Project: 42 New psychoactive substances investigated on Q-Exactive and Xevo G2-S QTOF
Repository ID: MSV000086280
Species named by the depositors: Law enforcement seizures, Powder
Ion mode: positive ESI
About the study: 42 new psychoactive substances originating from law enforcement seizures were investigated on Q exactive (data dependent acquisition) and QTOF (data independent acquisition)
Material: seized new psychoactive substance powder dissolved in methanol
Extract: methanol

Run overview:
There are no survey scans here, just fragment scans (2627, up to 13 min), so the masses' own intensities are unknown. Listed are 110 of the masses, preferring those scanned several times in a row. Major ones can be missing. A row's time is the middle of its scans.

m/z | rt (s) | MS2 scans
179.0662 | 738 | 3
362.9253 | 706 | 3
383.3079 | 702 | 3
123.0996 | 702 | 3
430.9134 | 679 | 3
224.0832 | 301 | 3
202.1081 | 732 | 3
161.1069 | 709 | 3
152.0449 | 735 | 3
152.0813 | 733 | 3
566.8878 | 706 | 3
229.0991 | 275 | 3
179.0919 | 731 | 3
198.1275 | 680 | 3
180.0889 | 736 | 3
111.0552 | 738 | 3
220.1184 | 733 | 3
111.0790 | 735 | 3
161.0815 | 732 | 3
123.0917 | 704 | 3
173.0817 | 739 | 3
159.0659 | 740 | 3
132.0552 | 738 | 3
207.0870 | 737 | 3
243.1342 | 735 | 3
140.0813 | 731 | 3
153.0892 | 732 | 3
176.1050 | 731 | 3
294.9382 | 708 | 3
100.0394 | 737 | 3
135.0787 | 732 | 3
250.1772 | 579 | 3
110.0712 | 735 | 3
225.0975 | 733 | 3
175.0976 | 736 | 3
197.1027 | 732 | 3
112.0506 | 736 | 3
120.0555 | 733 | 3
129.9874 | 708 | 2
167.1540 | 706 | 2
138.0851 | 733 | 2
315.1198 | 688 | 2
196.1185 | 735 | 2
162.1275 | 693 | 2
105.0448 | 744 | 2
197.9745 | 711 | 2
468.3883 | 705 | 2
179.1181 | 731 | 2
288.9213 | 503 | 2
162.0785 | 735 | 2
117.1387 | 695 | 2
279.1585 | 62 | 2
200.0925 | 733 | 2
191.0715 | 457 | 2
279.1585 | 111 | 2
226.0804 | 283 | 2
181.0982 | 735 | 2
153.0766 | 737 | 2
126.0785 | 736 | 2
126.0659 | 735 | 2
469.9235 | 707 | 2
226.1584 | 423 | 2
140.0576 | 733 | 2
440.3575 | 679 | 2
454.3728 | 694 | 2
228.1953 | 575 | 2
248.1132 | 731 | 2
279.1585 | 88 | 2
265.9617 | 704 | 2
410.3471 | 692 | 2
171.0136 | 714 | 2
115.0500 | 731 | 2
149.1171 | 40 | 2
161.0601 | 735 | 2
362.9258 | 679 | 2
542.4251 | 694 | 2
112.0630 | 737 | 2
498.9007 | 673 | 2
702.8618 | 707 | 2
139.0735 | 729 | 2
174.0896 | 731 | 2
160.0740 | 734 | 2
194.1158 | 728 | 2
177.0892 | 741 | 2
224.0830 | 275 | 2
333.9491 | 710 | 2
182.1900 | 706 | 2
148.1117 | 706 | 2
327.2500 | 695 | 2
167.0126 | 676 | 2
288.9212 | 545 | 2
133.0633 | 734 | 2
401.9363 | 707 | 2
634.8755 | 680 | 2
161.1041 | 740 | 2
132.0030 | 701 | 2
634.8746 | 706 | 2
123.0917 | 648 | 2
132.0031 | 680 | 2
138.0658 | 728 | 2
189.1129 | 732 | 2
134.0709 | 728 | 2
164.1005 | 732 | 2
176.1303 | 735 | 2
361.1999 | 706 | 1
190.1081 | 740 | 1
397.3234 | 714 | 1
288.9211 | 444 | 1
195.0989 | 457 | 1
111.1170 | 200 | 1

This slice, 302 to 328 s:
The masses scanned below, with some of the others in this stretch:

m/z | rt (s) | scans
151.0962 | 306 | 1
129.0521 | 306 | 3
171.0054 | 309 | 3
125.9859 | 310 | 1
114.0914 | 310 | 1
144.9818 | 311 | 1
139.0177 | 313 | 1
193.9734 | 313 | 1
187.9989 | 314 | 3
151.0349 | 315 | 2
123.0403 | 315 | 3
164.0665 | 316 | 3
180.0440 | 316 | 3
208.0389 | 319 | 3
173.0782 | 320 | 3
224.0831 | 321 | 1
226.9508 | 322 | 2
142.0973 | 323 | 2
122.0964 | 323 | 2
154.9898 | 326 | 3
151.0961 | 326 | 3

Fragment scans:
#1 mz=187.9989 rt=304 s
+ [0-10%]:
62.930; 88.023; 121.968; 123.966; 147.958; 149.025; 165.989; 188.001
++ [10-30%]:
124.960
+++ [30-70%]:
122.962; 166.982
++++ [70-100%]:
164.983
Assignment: Reads as inorganic or metal-containing ion.

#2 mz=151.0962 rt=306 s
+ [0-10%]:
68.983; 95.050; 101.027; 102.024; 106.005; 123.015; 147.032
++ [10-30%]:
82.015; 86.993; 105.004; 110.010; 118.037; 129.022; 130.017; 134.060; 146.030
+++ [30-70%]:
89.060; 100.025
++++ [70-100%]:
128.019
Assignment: Composition C6H15O4+; not identified further. Some main peaks are unassigned, so the spectrum may be mixed.

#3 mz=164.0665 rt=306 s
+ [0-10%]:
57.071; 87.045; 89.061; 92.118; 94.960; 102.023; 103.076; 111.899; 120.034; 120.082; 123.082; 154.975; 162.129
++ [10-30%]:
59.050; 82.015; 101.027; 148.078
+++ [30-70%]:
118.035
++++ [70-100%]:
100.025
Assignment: Reads as magnesium adduct ion (MgC6H10N3O+). A better scan would help confirm this.

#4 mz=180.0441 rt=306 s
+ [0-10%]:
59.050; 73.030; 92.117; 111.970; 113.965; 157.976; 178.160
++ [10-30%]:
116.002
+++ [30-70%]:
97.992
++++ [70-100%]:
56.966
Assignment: Reads as calcium adduct ion (CaC6H10N3O+).

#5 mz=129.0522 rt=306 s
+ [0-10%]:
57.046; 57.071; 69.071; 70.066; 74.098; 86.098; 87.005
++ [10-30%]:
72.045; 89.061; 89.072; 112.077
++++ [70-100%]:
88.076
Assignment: Small ions: 89.061 C4H9O2+, 57.071 C4H9+. No confident formula. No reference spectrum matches.

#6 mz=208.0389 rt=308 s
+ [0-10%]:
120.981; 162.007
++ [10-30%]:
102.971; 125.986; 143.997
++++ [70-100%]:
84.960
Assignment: Reads as calcium adduct ion (CaC7H10N3O2+).

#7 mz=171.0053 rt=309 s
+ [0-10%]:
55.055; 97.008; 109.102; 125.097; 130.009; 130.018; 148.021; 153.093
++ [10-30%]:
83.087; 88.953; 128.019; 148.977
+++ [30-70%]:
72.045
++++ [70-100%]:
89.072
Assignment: No confident formula. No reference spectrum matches.

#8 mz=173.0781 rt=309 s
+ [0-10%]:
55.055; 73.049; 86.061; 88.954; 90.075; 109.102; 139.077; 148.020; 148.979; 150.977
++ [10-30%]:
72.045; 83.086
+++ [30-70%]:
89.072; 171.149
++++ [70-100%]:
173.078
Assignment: No confident formula. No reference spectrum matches.

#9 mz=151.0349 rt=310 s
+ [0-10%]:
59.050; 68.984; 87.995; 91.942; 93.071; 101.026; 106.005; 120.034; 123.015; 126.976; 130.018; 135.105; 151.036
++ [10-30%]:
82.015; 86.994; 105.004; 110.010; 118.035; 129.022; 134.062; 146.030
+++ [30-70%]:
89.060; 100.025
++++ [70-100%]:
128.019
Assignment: Reads as magnesium adduct ion (MgC5H7N2O2+).

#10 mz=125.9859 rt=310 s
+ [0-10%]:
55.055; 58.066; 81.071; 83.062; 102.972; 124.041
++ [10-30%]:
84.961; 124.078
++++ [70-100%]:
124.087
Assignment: No confident formula. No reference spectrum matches.

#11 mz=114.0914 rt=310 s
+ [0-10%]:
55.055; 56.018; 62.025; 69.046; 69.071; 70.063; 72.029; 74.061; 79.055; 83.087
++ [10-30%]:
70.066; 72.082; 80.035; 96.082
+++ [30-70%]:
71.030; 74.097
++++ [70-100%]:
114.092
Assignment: C6H12NO+; most likely C6H11NO as [M+H]+. No structure assigned.
Assigned peaks:
114.092: C6H12NO+ (precursor)
96.082: C6H10N+ (loss of H2O)
79.055: C6H7+ (loss of H2O + NH3)
72.082: C4H10N+ (loss of C2H2O)
70.066: C4H8N+ (loss of C2H4O)
69.071: C5H9+ (loss of CH3NO)
55.055: C4H7+ (loss of C2H5NO)
Candidates for C6H11NO [M+H]+, with the chance of each:
Caprolactam, OC1=NCCCCC1, p=0.39
azepan-4-one, O=C1CCCNCC1, p=0.03
2-Acetylpyrrolidine, CC(=O)C1CCCN1, p=0.03
something else, p=0.55

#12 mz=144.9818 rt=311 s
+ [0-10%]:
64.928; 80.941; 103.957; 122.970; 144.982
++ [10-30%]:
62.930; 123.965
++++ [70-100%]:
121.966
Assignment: Reads as inorganic or metal-containing ion.

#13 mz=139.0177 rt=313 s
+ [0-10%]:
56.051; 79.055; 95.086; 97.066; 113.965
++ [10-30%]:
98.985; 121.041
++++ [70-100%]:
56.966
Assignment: Reads as calcium adduct ion (CaC4H7N2O+). A better scan would help confirm this.

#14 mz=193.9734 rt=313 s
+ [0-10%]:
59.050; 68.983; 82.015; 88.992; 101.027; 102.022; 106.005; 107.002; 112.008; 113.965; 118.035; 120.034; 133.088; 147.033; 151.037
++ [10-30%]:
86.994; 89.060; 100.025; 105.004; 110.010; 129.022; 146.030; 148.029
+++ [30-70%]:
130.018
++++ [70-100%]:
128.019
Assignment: No confident formula. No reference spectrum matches.

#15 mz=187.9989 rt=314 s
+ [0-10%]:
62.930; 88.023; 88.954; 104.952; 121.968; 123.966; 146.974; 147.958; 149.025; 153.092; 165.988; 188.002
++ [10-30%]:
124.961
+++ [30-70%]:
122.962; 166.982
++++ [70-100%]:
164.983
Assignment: Reads as inorganic or metal-containing ion.

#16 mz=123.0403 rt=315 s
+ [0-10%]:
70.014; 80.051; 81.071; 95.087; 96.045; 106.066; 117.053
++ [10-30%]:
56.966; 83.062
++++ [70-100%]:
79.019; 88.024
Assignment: No confident formula. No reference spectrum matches.

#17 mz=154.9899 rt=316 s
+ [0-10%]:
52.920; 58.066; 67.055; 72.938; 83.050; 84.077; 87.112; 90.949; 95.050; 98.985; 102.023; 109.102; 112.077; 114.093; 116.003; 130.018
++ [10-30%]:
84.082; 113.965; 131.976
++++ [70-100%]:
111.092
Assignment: No confident formula. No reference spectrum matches.

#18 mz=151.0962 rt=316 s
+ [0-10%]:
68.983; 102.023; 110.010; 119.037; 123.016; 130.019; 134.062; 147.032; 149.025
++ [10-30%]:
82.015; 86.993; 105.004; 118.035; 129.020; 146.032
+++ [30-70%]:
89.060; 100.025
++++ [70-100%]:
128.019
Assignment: Composition C6H15O4+; not identified further. Some main peaks are unassigned, so the spectrum may be mixed.

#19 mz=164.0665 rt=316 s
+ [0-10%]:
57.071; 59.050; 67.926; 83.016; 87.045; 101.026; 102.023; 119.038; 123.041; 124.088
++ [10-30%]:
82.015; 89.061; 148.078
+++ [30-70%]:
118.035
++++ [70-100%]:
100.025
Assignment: Reads as magnesium adduct ion (MgC6H10N3O+).

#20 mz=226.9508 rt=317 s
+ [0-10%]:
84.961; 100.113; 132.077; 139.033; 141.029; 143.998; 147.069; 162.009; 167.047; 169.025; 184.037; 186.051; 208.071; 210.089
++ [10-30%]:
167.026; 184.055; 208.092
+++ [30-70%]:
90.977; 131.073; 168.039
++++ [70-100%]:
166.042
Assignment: Reads as salt cluster ion. A better scan would help confirm this.

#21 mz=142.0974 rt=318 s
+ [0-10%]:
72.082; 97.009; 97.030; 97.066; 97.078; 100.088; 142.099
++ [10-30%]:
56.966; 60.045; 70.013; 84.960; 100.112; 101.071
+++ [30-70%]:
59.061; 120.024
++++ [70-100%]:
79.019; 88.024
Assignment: C6H12N3O+; most likely C6H11N3O as [M+H]+. No structure assigned. Some main peaks are unassigned, so the spectrum may be mixed.

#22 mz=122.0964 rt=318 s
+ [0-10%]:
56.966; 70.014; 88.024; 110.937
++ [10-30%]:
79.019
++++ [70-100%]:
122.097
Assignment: Tentative composition C8H12N+. A better scan would help confirm this.

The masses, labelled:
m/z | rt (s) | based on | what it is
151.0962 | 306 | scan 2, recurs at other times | probably C6H15O4+ (the spectrum may be mixed) (perhaps background, or a peak's tail)
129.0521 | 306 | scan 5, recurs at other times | unknown (perhaps background, or a peak's tail)
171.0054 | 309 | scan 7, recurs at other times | unknown (perhaps background, or a peak's tail)
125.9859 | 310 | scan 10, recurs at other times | unknown (perhaps background, or a peak's tail)
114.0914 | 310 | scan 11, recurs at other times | probably C6H11NO [M+H]+ (perhaps background, or a peak's tail)
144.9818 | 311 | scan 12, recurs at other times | probably an inorganic or metal-containing ion (perhaps background, or a peak's tail)
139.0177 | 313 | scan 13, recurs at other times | probably a calcium adduct ion (perhaps background, or a peak's tail)
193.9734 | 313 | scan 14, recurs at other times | unknown (perhaps background, or a peak's tail)
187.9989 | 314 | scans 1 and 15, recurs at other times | probably an inorganic or metal-containing ion (perhaps background, or a peak's tail)
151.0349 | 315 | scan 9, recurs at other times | probably a magnesium adduct ion (perhaps background, or a peak's tail)
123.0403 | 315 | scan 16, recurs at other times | unknown (perhaps background, or a peak's tail)
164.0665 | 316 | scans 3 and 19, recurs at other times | probably a magnesium adduct ion (perhaps background, or a peak's tail)
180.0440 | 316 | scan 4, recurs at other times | probably a calcium adduct ion (perhaps background, or a peak's tail)
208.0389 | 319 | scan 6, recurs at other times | probably a calcium adduct ion (perhaps background, or a peak's tail)
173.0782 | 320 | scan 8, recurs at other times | unknown (perhaps background, or a peak's tail)
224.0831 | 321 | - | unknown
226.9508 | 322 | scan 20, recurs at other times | probably a salt cluster ion (perhaps background, or a peak's tail)
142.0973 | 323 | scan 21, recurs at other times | probably C6H11N3O [M+H]+ (the spectrum may be mixed) (perhaps background, or a peak's tail)
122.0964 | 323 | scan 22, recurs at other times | tentatively C8H12N+ (perhaps background, or a peak's tail)
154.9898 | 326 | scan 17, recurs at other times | unknown (perhaps background, or a peak's tail)
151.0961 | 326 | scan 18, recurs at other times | probably C6H15O4+ (the spectrum may be mixed) (perhaps background, or a peak's tail)